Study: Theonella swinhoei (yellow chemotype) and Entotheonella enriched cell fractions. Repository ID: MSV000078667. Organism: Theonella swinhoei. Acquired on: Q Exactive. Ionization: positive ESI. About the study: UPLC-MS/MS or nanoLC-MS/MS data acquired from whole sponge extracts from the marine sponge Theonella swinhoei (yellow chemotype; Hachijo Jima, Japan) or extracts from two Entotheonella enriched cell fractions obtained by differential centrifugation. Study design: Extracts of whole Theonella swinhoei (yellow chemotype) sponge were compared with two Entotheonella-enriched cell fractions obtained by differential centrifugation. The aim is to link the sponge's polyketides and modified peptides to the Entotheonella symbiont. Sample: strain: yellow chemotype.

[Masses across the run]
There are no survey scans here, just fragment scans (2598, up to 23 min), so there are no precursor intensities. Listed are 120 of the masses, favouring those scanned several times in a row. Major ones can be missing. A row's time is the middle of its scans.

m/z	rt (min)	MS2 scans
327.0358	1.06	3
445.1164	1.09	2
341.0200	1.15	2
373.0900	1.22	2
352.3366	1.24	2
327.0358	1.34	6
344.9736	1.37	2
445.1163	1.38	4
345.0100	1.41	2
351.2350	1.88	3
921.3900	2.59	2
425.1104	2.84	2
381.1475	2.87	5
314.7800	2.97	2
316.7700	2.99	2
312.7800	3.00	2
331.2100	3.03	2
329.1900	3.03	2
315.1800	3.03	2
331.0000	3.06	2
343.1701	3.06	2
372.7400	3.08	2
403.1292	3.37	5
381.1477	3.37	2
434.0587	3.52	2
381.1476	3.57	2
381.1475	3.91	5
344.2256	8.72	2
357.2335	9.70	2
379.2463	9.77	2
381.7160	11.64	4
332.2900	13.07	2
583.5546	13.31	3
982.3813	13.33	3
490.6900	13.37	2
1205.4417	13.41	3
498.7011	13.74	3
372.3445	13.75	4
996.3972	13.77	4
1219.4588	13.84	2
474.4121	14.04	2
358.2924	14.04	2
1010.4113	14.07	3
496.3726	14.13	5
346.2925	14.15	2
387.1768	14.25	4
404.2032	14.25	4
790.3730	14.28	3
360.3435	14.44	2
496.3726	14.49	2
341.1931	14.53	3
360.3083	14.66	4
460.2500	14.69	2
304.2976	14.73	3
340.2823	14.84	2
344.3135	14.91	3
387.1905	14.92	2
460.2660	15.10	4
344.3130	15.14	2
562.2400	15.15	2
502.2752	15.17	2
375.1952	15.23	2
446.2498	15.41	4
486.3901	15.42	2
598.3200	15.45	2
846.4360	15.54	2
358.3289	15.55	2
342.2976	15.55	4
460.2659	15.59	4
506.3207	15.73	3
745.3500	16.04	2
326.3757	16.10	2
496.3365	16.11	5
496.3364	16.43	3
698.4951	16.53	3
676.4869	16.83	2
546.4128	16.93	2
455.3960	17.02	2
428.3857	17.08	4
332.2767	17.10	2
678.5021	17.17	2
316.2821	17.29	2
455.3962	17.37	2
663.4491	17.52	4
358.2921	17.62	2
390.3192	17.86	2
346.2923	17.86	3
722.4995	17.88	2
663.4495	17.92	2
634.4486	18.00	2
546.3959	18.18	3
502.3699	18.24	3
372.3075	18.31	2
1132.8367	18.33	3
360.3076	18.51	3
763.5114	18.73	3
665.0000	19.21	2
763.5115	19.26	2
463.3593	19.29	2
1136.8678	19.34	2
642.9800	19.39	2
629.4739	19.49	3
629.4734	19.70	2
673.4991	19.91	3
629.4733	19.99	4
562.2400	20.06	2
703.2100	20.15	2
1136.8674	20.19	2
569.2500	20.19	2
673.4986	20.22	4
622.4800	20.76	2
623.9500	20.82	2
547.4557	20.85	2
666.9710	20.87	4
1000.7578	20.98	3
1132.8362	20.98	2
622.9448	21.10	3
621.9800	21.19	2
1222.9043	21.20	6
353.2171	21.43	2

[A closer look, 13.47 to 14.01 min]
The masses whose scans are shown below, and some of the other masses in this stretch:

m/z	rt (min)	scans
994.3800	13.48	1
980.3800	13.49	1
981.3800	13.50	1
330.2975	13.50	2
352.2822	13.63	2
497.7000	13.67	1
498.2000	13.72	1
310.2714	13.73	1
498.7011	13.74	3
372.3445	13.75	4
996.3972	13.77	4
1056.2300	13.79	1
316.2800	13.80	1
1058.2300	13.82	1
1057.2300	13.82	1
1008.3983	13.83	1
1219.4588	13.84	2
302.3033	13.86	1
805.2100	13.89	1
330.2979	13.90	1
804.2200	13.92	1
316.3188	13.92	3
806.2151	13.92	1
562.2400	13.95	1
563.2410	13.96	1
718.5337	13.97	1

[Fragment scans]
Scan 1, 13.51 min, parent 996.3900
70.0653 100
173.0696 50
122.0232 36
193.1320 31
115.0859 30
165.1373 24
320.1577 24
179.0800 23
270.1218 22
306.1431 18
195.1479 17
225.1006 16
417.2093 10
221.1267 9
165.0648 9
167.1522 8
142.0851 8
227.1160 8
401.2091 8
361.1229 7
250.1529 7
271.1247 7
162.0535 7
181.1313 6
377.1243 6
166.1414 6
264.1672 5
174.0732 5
Low-mass fragments fit 165.1373 C10H17N2+, 115.0859 C5H11N2O+, 70.0653 C4H8N+. Commonly read as 70.0653 (proline immonium), though other structures fit.

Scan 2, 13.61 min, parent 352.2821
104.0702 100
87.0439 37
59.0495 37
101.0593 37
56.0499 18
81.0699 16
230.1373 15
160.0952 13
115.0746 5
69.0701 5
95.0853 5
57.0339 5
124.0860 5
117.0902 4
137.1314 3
Ion C21H38NO3+, likely [M+H]+ of C21H37NO3; structure open.
Peaks: 56.0499 C3H6N+ | 57.0339 C3H5O+ | 59.0495 C3H7O+ | 69.0701 C5H9+ | 81.0699 C6H9+ | 87.0439 C4H7O2+ | 95.0853 C7H11+ | 101.0593 C5H9O2+ | 104.0702 C4H10NO2+ | 115.0746 C6H11O2+ | 160.0952 C7H14NO3+

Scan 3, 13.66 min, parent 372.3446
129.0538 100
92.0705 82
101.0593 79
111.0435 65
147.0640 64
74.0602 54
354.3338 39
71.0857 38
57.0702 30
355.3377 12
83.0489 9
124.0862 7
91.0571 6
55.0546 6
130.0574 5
Tentative composition C22H46NO3+.
Peaks: 55.0546 C4H7+ | 57.0702 C4H9+ | 71.0857 C5H11+ | 74.0602 C3H8NO+ | 83.0489 C5H7O+ | 92.0705 C3H10NO2+ | 101.0593 C5H9O2+ | 111.0435 C6H7O2+ | 129.0538 C6H9O3+ | 354.3338 C22H44NO2+ loss of H2O

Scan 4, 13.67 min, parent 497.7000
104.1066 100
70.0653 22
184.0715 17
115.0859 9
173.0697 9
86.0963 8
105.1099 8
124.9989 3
Low-mass fragments fit 115.0859 C5H11N2O+, 104.1066 C5H14NO+, 86.0963 C5H12N+, 70.0653 C4H8N+. Commonly read as 104.1066 (choline), 70.0653 (proline immonium), though other structures fit.

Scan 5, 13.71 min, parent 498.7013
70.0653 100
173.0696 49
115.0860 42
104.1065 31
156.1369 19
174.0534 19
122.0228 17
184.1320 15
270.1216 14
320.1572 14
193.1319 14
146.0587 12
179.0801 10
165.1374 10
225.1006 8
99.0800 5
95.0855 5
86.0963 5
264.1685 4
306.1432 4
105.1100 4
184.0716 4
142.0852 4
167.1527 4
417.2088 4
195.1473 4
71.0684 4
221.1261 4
Low-mass fragments fit 165.1374 C10H17N2+, 115.0860 C5H11N2O+, 104.1065 C5H14NO+, 70.0653 C4H8N+. Commonly read as 104.1065 (choline), 70.0653 (proline immonium), though other structures fit.

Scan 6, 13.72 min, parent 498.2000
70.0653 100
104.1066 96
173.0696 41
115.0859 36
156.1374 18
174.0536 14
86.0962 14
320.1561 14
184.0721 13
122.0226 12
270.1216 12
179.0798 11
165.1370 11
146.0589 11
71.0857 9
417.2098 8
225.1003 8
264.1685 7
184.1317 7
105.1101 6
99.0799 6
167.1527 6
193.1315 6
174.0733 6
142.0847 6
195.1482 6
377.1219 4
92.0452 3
Low-mass fragments fit 167.1527 C10H19N2+, 165.1370 C10H17N2+, 156.1374 C9H18NO+, 115.0859 C5H11N2O+, 104.1066 C5H14NO+, 99.0799 C6H11O+, 86.0962 C5H12N+, 71.0857 C5H11+, 70.0653 C4H8N+. Commonly read as 104.1066 (choline), 70.0653 (proline immonium), though other structures fit.

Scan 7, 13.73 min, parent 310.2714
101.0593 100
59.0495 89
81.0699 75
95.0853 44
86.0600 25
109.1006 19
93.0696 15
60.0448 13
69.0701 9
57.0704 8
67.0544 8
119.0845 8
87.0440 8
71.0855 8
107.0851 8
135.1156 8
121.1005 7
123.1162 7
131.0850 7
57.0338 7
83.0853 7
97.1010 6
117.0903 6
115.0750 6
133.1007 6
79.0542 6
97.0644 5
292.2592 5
The ion is C19H36NO2+.
Peaks: 57.0338 C3H5O+ | 57.0704 C4H9+ | 59.0495 C3H7O+ | 60.0448 C2H6NO+ | 67.0544 C5H7+ | 69.0701 C5H9+ | 71.0855 C5H11+ | 79.0542 C6H7+ | 81.0699 C6H9+ | 83.0853 C6H11+ | 86.0600 C4H8NO+ | 87.0440 C4H7O2+ | 93.0696 C7H9+ | 95.0853 C7H11+ | 97.0644 C6H9O+ | 97.1010 C7H13+ | 101.0593 C5H9O2+ | 107.0851 C8H11+ | 109.1006 C8H13+ | 115.0750 C6H11O2+ | 117.0903 C6H13O2+ | 119.0845 C9H11+ | 121.1005 C9H13+ | 123.1162 C9H15+ | 131.0850 C10H11+ | 133.1007 C10H13+ | 135.1156 C10H15+

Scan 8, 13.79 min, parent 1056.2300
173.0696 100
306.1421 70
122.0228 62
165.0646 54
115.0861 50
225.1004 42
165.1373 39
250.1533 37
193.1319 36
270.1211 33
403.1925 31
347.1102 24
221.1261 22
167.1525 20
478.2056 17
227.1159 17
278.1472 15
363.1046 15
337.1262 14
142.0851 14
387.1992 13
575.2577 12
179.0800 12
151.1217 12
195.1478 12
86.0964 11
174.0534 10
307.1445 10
Low-mass fragments fit 165.1373 C10H17N2+, 151.1217 C9H15N2+, 115.0861 C5H11N2O+, 86.0964 C5H12N+.

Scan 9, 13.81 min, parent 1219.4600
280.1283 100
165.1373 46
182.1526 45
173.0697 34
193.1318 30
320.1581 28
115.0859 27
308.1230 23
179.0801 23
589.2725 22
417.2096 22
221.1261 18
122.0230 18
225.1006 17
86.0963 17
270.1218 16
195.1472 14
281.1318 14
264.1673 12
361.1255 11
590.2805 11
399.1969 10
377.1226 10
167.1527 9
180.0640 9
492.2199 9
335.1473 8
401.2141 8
Low-mass fragments fit 167.1527 C10H19N2+, 165.1373 C10H17N2+, 115.0859 C5H11N2O+, 86.0963 C5H12N+. Commonly read as 86.0963 (leucine or isoleucine immonium), though other structures fit.

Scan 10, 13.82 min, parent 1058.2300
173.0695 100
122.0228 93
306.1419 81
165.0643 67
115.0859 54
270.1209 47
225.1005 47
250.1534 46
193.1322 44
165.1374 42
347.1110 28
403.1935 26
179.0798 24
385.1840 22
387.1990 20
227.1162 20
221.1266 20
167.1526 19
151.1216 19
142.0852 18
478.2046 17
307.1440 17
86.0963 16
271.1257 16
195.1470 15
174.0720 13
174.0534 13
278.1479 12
Low-mass fragments fit 167.1526 C10H19N2+, 165.1374 C10H17N2+, 151.1216 C9H15N2+, 115.0859 C5H11N2O+, 86.0963 C5H12N+. Commonly read as 86.0963 (leucine or isoleucine immonium), though other structures fit.

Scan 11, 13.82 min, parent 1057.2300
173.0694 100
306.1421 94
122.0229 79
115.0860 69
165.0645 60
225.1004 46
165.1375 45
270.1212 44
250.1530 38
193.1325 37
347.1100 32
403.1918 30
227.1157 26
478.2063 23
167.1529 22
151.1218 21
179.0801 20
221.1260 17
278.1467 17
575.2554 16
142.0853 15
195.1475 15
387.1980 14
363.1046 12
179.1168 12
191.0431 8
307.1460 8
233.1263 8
Low-mass fragments fit 167.1529 C10H19N2+, 165.1375 C10H17N2+, 151.1218 C9H15N2+, 115.0860 C5H11N2O+.

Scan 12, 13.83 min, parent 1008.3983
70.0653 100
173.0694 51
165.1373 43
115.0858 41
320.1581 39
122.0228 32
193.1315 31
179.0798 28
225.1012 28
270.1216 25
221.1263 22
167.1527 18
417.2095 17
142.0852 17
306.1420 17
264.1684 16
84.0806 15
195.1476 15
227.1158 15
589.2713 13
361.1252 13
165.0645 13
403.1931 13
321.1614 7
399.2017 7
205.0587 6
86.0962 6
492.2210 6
Low-mass fragments fit 167.1527 C10H19N2+, 165.1373 C10H17N2+, 115.0858 C5H11N2O+, 86.0962 C5H12N+, 84.0806 C5H10N+, 70.0653 C4H8N+. Commonly read as 84.0806 (lysine or pipecolate immonium), 70.0653 (proline immonium), though other structures fit.

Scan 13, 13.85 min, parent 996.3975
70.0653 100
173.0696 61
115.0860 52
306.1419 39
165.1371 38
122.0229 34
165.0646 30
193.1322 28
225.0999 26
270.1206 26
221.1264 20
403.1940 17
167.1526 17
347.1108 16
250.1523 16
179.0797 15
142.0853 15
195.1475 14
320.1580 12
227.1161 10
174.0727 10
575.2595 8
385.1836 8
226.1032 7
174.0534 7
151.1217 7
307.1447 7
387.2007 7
Low-mass fragments fit 167.1526 C10H19N2+, 165.1371 C10H17N2+, 151.1217 C9H15N2+, 142.0853 C7H12NO2+, 115.0860 C5H11N2O+, 70.0653 C4H8N+. Commonly read as 70.0653 (proline immonium), though other structures fit.

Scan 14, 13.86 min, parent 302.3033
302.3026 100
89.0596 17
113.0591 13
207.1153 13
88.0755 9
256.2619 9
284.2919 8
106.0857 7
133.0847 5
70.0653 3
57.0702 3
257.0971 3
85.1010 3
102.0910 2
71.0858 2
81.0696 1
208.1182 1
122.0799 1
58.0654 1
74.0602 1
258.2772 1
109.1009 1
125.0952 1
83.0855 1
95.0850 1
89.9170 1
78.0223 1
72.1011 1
The ion is C18H40NO2+.
Peaks: 57.0702 C4H9+ | 71.0858 C5H11+ | 81.0696 C6H9+ | 83.0855 C6H11+ | 85.1010 C6H13+ | 95.0850 C7H11+ | 109.1009 C8H13+ | 125.0952 C8H13O+ | 256.2619 C16H34NO+ loss of C2H6O | 258.2772 C16H36NO+ loss of C2H4O | 284.2919 C18H38NO+ loss of H2O | 302.3026 C18H40NO2+ precursor

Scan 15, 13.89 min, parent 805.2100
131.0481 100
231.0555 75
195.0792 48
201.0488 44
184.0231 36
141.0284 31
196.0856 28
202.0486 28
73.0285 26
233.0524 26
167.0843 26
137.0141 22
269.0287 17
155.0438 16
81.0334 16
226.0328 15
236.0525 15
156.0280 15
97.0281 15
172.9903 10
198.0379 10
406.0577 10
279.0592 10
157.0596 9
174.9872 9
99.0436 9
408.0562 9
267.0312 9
Low-mass fragments fit 157.0596 C6H9N2O3+, 155.0438 C6H7N2O3+, 141.0284 C5H5N2O3+, 99.0436 C5H7O2+, 97.0281 C5H5O2+, 81.0334 C5H5O+, 73.0285 C3H5O2+.

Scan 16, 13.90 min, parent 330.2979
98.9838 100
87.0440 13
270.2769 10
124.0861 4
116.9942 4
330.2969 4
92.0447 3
Tentative composition C19H40NO3+. The call may need more than this one scan. Some main peaks are unassigned, so the spectrum may be mixed.

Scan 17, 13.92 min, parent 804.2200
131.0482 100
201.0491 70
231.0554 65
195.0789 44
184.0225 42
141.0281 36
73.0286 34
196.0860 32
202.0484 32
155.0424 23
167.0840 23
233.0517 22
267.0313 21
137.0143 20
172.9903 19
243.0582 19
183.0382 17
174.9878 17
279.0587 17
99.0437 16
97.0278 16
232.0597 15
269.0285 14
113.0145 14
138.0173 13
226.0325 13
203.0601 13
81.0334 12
Low-mass fragments fit 141.0281 C5H5N2O3+, 99.0437 C5H7O2+, 97.0278 C5H5O2+, 81.0334 C5H5O+, 73.0286 C3H5O2+.

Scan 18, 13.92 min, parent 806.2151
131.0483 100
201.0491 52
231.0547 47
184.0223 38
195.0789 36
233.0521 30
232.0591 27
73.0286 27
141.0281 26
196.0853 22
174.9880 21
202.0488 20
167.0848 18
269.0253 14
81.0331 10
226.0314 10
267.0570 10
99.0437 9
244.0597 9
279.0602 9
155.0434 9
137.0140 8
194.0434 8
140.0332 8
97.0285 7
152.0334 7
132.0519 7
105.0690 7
Low-mass fragments fit 141.0281 C5H5N2O3+, 140.0332 C6H6NO3+, 105.0690 C8H9+, 99.0437 C5H7O2+, 97.0285 C5H5O2+, 81.0331 C5H5O+, 73.0286 C3H5O2+.

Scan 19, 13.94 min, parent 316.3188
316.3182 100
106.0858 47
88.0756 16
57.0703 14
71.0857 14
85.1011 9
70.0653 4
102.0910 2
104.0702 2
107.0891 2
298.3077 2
The ion is C19H42NO2+.
Peaks: 57.0703 C4H9+ | 71.0857 C5H11+ | 85.1011 C6H13+ | 298.3077 C19H40NO+ loss of H2O | 316.3182 C19H42NO2+ precursor

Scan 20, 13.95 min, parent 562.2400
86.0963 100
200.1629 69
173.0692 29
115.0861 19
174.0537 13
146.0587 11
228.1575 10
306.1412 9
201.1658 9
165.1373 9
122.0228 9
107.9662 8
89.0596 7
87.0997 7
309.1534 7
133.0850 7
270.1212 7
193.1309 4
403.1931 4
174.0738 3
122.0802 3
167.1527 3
Low-mass fragments fit 165.1373 C10H17N2+, 115.0861 C5H11N2O+, 89.0596 C4H9O2+, 86.0963 C5H12N+. Commonly read as 86.0963 (leucine or isoleucine immonium), though other structures fit.

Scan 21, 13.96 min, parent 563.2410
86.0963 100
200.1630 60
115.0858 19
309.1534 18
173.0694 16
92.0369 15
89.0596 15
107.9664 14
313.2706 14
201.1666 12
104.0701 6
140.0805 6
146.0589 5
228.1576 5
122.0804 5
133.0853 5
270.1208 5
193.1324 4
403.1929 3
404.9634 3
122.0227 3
Low-mass fragments fit 140.0805 C6H10N3O+, 115.0858 C5H11N2O+, 104.0701 C4H10NO2+, 89.0596 C4H9O2+, 86.0963 C5H12N+. Commonly read as 86.0963 (leucine or isoleucine immonium), though other structures fit.

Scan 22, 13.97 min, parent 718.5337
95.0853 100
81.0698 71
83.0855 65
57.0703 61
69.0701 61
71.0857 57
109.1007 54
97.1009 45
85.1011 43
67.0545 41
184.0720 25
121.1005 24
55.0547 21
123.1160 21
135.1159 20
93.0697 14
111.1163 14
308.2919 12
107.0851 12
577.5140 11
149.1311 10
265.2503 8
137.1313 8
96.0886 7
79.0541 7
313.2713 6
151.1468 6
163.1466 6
The ion is C39H77NO8P+. Likely class: Glycerophospholipids.
Peaks: 55.0547 C4H7+ | 57.0703 C4H9+ | 67.0545 C5H7+ | 69.0701 C5H9+ | 71.0857 C5H11+ | 79.0541 C6H7+ | 81.0698 C6H9+ | 83.0855 C6H11+ | 85.1011 C6H13+ | 93.0697 C7H9+ | 95.0853 C7H11+ | 97.1009 C7H13+ | 107.0851 C8H11+ | 109.1007 C8H13+ | 111.1163 C8H15+ | 121.1005 C9H13+ | 123.1160 C9H15+ | 135.1159 C10H15+ | 137.1313 C10H17+ | 149.1311 C11H17+ | 151.1468 C11H19+ | 163.1466 C12H19+ | 184.0720 C5H15NO4P+ | 265.2503 C18H33O+ | 308.2919 C20H38NO+ | 313.2713 C19H37O3+ | 577.5140 C37H69O4+

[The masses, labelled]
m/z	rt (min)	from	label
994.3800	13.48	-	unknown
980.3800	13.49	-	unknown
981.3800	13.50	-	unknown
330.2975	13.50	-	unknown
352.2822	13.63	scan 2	probably C21H37NO3 [M+H]+
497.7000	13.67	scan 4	unknown
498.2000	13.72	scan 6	unknown
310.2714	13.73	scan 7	C19H36NO2+
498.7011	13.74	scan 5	unknown
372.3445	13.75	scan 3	tentatively C22H46NO3+
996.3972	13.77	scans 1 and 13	unknown
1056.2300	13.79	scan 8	unknown
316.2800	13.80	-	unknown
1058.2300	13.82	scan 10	unknown
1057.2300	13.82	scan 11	unknown
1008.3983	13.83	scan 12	unknown
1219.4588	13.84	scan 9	unknown
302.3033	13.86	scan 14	C18H40NO2+
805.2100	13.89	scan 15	unknown
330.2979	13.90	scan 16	tentatively C19H40NO3+ (the spectrum may be mixed)
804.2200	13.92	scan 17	unknown
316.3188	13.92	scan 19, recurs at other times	C19H42NO2+ (perhaps background, or a peak's tail)
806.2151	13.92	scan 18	unknown
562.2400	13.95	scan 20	unknown
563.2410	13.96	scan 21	unknown
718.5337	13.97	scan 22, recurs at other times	C39H77NO8P+ (perhaps background, or a peak's tail)